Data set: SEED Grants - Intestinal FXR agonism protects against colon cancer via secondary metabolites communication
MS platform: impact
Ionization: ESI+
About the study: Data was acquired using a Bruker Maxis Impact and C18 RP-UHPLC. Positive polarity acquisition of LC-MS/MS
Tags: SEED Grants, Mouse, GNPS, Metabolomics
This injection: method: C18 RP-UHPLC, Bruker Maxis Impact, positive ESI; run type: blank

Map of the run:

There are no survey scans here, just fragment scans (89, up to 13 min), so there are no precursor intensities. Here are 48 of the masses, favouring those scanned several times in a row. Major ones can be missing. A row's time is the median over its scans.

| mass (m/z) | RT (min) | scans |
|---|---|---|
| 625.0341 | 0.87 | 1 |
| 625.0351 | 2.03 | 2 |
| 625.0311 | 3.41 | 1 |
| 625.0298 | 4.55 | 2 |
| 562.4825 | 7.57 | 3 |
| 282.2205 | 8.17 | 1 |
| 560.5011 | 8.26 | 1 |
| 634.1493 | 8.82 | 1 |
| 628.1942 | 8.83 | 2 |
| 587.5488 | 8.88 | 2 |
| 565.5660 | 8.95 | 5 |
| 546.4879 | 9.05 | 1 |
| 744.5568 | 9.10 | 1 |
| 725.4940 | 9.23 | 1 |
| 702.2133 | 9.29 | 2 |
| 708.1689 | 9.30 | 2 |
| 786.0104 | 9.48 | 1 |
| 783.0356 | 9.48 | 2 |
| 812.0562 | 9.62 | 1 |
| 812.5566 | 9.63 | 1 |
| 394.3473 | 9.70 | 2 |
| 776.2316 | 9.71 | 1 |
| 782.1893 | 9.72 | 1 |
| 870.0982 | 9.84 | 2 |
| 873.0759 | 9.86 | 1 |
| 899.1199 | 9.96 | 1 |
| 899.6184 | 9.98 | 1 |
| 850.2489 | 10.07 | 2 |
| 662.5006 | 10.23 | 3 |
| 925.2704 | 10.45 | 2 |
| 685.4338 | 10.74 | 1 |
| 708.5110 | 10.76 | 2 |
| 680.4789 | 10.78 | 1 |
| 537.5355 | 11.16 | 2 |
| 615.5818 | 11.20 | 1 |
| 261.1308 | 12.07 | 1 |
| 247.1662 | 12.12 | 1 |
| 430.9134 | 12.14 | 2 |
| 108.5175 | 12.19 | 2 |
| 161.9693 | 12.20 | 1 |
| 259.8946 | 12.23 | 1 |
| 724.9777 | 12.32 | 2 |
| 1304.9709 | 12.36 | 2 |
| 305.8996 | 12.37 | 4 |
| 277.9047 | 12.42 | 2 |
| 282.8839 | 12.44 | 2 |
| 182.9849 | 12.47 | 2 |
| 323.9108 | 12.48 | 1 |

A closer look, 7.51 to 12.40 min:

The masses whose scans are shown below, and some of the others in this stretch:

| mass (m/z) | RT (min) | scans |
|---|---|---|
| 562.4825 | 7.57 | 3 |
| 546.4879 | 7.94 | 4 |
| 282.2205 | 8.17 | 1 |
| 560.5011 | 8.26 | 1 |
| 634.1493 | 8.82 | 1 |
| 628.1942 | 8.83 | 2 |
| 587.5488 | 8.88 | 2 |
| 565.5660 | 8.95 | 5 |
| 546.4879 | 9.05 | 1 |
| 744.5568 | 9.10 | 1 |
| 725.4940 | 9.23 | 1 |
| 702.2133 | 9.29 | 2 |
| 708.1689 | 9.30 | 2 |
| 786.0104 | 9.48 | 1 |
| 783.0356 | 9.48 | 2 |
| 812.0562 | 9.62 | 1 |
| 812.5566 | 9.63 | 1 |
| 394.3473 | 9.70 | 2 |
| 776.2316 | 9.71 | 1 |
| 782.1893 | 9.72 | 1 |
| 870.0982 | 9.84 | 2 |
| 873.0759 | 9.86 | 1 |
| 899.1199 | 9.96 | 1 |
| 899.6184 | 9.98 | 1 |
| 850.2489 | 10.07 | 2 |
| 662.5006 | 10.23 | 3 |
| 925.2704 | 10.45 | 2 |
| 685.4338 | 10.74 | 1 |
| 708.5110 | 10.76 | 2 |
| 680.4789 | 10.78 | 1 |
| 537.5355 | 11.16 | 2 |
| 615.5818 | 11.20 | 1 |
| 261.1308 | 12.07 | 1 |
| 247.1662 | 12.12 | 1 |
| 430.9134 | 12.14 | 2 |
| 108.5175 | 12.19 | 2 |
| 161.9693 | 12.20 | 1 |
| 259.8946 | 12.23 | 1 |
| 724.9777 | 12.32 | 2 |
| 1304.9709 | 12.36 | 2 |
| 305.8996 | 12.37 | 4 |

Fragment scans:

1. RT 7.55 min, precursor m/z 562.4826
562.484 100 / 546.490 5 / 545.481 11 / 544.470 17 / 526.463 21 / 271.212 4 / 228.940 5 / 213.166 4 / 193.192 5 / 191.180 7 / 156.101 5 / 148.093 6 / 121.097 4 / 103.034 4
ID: Assigned product ions: 544.470 C35H62NO3+, 526.463 C35H60NO2+, 191.180 C14H23+. Ion formula C35H64NO4+; adduct and structure open.

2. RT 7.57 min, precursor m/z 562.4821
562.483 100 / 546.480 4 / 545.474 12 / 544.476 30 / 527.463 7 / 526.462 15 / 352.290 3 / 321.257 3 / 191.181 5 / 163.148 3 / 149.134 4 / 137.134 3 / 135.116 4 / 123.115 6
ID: Peaks explained: 526.462 C35H60NO2+, 135.116 C10H15+. Tentative composition C35H64NO4+.

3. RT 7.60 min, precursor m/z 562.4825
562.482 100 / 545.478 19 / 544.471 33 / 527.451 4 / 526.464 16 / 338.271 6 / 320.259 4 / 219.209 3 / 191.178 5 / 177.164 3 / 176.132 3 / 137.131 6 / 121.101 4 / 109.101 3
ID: Assigned product ions: 544.471 C35H62NO3+, 320.259 C20H34NO2+, 191.178 C14H23+, 177.164 C13H21+, 121.101 C9H13+, 109.101 C8H13+. Tentative composition C35H64NO4+. (p = 0.86).
Ranked candidates for C35H63NO4 [M+H]+:
35-aminobacteriohopane-31,32,33,34-tetrol, CC(CC(O)C(O)C(O)C(O)CN)C1CCC2(C)C1CCC1(C)C2CCC2C3(C)CCCC(C)(C)C3CCC21C (0.14)
none of these (0.86)

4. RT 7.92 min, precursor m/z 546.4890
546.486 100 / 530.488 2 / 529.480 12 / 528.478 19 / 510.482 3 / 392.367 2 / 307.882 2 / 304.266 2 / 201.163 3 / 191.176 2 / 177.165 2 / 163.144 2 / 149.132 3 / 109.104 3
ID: Assigned ions: 528.478 C35H62NO2+, 201.163 C15H21+, 149.132 C11H17+. Tentative composition C35H64NO3+.

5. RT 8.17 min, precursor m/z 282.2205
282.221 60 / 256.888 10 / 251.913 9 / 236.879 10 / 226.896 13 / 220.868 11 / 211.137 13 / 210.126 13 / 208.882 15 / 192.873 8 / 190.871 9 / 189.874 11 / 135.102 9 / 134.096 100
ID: Tentative composition C20H28N+. (p = 0.59).
Ranked candidates for C20H27N [M+H]+:
DBDPA, CC(C)(C)c1ccc(Nc2ccc(C(C)(C)C)cc2)cc1 (0.41)
N-phenyl-4-(2,4,4-trimethylpentan-2-yl)aniline, CC(C)(C)CC(C)(C)c1ccc(Nc2ccccc2)cc1 (0.14)
none of these (0.45)

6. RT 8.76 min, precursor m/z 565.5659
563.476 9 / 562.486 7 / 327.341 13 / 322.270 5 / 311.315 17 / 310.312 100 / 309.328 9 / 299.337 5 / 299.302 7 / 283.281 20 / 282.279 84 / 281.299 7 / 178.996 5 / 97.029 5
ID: Ion formula C36H73N2O2+; adduct and structure open. This scan alone may not settle the call.

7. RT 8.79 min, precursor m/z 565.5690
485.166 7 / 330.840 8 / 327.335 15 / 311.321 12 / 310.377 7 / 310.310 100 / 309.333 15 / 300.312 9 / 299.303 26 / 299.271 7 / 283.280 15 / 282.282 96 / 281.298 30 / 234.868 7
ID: Ion formula C36H73N2O2+; adduct and structure open. This scan alone may not settle the call.

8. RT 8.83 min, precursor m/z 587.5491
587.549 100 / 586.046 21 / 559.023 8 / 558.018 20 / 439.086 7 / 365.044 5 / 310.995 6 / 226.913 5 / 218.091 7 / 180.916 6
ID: Tentative composition C36H72N2NaO2+. Another ion of the same compound would help confirm this.

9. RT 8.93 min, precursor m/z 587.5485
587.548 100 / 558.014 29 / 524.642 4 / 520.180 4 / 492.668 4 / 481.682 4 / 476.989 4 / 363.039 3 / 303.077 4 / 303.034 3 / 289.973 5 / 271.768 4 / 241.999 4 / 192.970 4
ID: Tentative composition C36H72N2NaO2+. Another ion of the same compound would help confirm this.

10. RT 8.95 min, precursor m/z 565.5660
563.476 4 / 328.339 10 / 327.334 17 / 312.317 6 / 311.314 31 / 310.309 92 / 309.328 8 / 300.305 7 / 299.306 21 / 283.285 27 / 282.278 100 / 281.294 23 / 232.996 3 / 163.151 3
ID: Likely N-[2-(hexadecanoylamino)ethyl]octadecanamide, CCCCCCCCCCCCCCCCCC(=O)NCCNC(=O)CCCCCCCCCCCCCCC or a close isomer (C36H72N2O2, [M+H]+). (p = 0.74) Likely class: Fatty Acyls. This scan alone may not settle the call.

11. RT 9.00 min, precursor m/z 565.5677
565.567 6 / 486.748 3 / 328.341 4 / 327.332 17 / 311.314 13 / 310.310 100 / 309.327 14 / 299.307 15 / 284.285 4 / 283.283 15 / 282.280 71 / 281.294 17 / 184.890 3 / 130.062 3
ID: Likely N-[2-(hexadecanoylamino)ethyl]octadecanamide, CCCCCCCCCCCCCCCCCC(=O)NCCNC(=O)CCCCCCCCCCCCCCC or a close isomer (C36H72N2O2, [M+H]+). (p = 0.74) Likely class: Fatty Acyls. This scan alone may not settle the call.

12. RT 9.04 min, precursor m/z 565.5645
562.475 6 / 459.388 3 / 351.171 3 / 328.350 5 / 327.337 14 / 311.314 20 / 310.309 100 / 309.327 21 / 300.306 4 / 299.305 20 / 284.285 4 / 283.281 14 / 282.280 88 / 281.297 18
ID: Likely N-[2-(hexadecanoylamino)ethyl]octadecanamide, CCCCCCCCCCCCCCCCCC(=O)NCCNC(=O)CCCCCCCCCCCCCCC or a close isomer (C36H72N2O2, [M+H]+). (p = 0.73) Likely class: Fatty Acyls. This scan alone may not settle the call.

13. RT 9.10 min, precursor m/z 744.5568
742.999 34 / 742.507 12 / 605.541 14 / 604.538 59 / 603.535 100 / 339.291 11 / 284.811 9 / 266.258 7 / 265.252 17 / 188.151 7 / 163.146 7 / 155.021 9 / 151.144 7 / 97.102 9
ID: Assigned product ions: 603.535 C39H71O4+, 265.252 C18H33O+. Fragments are those of a phosphatidylethanolamine. Mass fits PE 36:2, C41H78NO8P, as [M+H]+.

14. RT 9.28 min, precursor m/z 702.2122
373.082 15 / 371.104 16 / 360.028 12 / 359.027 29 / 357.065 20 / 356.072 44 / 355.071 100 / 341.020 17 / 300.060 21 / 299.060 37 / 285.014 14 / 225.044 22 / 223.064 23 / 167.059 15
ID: Likely siloxane background ion. (p = 0.95)

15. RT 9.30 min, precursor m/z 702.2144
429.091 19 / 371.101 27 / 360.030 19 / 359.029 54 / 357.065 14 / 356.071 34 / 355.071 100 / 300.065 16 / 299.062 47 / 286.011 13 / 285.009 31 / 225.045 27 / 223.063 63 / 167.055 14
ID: Likely siloxane background ion. (p = 0.95)

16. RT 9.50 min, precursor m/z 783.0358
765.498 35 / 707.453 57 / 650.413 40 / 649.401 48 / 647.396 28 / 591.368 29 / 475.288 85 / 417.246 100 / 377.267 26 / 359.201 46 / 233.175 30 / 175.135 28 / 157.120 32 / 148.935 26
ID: Unknown.

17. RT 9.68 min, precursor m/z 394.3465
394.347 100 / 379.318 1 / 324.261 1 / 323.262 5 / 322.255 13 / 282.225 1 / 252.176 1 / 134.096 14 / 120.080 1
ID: Ion formula C28H44N+; adduct and structure open. This scan alone may not settle the call.

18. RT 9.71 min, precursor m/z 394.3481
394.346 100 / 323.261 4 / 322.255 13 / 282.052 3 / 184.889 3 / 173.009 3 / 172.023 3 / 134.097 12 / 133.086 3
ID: Ion formula C28H44N+; adduct and structure open. This scan alone may not settle the call.

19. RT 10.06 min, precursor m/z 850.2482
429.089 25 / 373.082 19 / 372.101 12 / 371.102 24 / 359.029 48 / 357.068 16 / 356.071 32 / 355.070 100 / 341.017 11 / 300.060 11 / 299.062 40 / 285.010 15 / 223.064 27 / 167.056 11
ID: Likely siloxane background ion. (p = 0.95)

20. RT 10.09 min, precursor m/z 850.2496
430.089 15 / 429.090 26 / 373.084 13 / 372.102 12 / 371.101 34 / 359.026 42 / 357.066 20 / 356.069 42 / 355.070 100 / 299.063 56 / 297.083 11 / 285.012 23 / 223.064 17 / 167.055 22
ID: Likely siloxane background ion. (p = 0.95)

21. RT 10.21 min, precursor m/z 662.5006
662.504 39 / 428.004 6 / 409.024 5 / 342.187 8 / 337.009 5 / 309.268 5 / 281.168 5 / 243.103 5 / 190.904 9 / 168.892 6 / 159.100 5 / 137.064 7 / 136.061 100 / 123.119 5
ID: Likely formula C40H63N5O3 ([M+H]+, ion C40H64N5O3+). (p = 0.79).
Ranked candidates for C40H63N5O3 [M+H]+:
adenosylhopane, CC(CCC1OC(n2cnc3c(N)ncnc32)C(O)C1O)C1CCC2(C)C1CCC1(C)C2CCC2C3(C)CCCC(C)(C)C3CCC21C (0.46)
CC(CCC1OC(n2cnc3c(N)ncnc32)C(O)C1O)C1CC2CCC3(C)C(CCC4C5(C)CCCC(C)(C)C5CCC43C)C2(C)C1 (0.22)
none of these (0.32)

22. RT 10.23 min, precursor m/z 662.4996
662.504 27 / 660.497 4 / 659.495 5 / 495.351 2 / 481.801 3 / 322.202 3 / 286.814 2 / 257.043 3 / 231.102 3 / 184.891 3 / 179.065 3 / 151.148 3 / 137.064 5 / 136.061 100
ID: Likely formula C40H63N5O3 ([M+H]+, ion C40H64N5O3+). This scan alone may not settle the call. (p = 0.74).
Ranked candidates for C40H63N5O3 [M+H]+:
adenosylhopane, CC(CCC1OC(n2cnc3c(N)ncnc32)C(O)C1O)C1CCC2(C)C1CCC1(C)C2CCC2C3(C)CCCC(C)(C)C3CCC21C (0.33)
CC(CCC1OC(n2cnc3c(N)ncnc32)C(O)C1O)C1CC2CCC3(C)C(CCC4C5(C)CCCC(C)(C)C5CCC43C)C2(C)C1 (0.16)
none of these (0.51)

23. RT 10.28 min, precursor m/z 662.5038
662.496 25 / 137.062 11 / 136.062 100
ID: Tentative composition C40H64N5O3+. (p = 0.89) Likely class: Prenol lipids.

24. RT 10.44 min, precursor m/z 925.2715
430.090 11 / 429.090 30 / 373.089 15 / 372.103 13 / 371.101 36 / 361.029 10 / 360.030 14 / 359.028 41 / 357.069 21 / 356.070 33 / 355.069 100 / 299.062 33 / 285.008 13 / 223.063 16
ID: Likely siloxane background ion. (p = 0.95)

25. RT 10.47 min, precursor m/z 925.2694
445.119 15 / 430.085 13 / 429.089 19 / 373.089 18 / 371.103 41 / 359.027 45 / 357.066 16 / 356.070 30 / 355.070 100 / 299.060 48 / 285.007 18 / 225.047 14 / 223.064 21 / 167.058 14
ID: Likely siloxane background ion. (p = 0.95)

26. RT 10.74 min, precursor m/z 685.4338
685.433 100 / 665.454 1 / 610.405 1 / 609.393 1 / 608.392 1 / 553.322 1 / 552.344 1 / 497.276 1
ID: Tentative composition C42H63NaO4P+. Another ion of the same compound would help confirm this.

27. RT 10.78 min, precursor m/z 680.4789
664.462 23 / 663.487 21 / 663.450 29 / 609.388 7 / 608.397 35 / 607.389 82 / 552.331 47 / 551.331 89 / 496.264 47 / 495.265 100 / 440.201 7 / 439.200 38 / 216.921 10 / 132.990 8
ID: Fragments: 607.389 C38H56O4P+, 495.265 C30H40O4P+. Likely Tris(2,4-di-tert-butylphenyl)phosphate, CC(C)(C)c1ccc(OP(=O)(Oc2ccc(C(C)(C)C)cc2C(C)(C)C)Oc2ccc(C(C)(C)C)cc2C(C)(C)C)c(C(C)(C)C)c1 (C42H63O4P, [M+NH4]+). (p = 0.79). Likely class: Organic phosphoric acids and derivatives.
Ranked candidates for C42H63O4P [M+NH4]+:
Tris(2,4-di-tert-butylphenyl)phosphate, CC(C)(C)c1ccc(OP(=O)(Oc2ccc(C(C)(C)C)cc2C(C)(C)C)Oc2ccc(C(C)(C)C)cc2C(C)(C)C)c(C(C)(C)C)c1 (0.79)
none of these (0.21)

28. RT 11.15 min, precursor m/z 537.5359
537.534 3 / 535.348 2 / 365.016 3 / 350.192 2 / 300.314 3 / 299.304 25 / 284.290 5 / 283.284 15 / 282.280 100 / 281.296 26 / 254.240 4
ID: Ion formula C34H69N2O2+; adduct and structure open. This scan alone may not settle the call.

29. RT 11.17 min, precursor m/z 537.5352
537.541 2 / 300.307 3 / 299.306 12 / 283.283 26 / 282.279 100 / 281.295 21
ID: Assigned ions: 299.306 C18H39N2O+, 282.279 C18H36NO+, 281.295 C18H37N2+. [M+H]+ of C34H68N2O2; a weak lead is N-[2-(hexadecanoylamino)ethyl]hexadecanamide, CCCCCCCCCCCCCCCC(=O)NCCNC(=O)CCCCCCCCCCCCCCC or something close to it. (p = 0.68) Likely class: Fatty Acyls.

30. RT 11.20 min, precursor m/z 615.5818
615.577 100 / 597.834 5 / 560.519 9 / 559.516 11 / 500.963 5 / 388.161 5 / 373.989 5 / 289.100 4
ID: Likely inorganic or metal-containing ion. (p = 0.65)

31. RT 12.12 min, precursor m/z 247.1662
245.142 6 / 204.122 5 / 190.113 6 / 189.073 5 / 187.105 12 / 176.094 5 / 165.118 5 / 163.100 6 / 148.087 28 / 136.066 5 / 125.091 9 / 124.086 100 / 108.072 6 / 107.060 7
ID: Assigned product ions: 148.087 C8H10N3+, 107.060 C6H7N2+. Tentative composition C12H19N6+.

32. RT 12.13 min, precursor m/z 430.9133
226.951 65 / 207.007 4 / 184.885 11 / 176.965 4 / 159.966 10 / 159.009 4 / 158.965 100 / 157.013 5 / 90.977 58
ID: Likely salt cluster ion. (p = 0.84)

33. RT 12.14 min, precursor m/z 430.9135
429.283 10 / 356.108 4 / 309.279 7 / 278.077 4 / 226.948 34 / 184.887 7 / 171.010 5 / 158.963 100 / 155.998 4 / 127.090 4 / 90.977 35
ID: Likely salt cluster ion. (p = 0.84)

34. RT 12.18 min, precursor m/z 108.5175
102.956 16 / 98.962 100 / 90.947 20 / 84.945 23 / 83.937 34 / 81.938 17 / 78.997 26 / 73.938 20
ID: Likely inorganic or metal-containing ion. (p = 0.80)

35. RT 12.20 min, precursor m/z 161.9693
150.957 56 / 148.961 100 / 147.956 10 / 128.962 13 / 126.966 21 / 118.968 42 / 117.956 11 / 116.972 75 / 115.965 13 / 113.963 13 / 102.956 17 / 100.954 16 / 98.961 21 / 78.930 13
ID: Likely inorganic or metal-containing ion. (p = 0.80)

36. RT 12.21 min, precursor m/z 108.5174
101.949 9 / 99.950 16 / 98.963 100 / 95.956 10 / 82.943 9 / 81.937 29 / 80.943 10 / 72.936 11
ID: Likely inorganic or metal-containing ion. (p = 0.80)

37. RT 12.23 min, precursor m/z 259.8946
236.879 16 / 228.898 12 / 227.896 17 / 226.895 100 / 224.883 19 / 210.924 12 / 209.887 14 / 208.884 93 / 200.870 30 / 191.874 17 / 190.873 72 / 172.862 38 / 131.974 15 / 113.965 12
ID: Likely inorganic or metal-containing ion. (p = 0.80)

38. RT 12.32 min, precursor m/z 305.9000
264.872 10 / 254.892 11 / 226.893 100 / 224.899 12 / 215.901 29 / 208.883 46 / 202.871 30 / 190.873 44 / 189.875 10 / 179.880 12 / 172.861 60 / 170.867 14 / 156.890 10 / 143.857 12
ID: Likely inorganic or metal-containing ion. (p = 0.80)

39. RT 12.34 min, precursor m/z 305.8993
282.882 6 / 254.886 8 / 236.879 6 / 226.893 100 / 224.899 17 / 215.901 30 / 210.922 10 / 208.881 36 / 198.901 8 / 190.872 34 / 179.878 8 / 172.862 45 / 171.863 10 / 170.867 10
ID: Likely inorganic or metal-containing ion. (p = 0.80)

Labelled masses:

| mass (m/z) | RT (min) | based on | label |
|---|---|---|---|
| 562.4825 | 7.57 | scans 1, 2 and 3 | probably C35H64NO4+ |
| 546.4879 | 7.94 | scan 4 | tentatively C35H64NO3+ |
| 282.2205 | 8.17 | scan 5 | tentatively C20H28N+ |
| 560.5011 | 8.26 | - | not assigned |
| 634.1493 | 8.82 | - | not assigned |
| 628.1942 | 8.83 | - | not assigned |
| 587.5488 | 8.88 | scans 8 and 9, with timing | probably [M+Na]+ of the molecule that gives 565.5660 (likely N-[2-(hexadecanoylamino)ethyl]octadecanamide or an isomer), usually a lab contaminant |
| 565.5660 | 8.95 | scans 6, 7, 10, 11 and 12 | likely N-[2-(hexadecanoylamino)ethyl]octadecanamide or an isomer, C36H72N2O2 [M+H]+, usually a lab contaminant |
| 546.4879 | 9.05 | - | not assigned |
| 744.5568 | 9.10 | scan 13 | PE 36:2, C41H78NO8P [M+H]+ |
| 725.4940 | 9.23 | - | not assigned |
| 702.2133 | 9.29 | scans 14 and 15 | probably a siloxane background ion |
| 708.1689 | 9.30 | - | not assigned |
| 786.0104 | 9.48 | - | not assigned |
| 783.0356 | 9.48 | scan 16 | not assigned |
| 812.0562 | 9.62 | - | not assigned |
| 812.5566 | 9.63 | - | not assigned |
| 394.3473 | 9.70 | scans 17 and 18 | probably C28H44N+ |
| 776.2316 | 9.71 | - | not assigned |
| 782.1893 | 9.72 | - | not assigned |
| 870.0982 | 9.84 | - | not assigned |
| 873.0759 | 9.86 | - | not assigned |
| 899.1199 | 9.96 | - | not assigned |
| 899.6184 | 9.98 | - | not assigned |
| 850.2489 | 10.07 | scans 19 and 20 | probably a siloxane background ion |
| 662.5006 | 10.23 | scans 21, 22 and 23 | probably C40H63N5O3 [M+H]+ |
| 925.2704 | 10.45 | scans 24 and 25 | probably a siloxane background ion |
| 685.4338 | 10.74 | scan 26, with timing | probably [M+Na]+ of the molecule that gives 680.4789 (likely Tris(2,4-di-tert-butylphenyl)phosphate), usually a lab contaminant |
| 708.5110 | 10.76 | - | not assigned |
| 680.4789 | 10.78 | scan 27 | likely Tris(2,4-di-tert-butylphenyl)phosphate, C42H63O4P [M+NH4]+, usually a lab contaminant |
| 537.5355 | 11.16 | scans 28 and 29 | tentatively N-[2-(hexadecanoylamino)ethyl]hexadecanamide or an isomer, C34H68N2O2 [M+H]+, usually a lab contaminant |
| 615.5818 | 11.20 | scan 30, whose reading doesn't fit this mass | not assigned |
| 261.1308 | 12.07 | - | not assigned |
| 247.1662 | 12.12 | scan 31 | tentatively C12H19N6+ |
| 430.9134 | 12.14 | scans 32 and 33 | probably a salt cluster ion |
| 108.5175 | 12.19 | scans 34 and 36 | probably an inorganic or metal-containing ion |
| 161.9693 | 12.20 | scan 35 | probably an inorganic or metal-containing ion |
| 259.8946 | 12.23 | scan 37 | probably an inorganic or metal-containing ion |
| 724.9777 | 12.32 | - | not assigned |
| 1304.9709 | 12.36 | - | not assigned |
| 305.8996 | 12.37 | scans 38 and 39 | probably an inorganic or metal-containing ion |

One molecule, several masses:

- At 8.95 min, 2 masses probably come from one molecule, likely N-[2-(hexadecanoylamino)ethyl]octadecanamide or an isomer (C36H72N2O2), usually a lab contaminant: 565.5660 [M+H]+ and 587.5488 [M+Na]+.
- At 10.78 min, 2 masses probably come from one molecule, likely Tris(2,4-di-tert-butylphenyl)phosphate (C42H63O4P), usually a lab contaminant: 680.4789 [M+NH4]+ and 685.4338 [M+Na]+.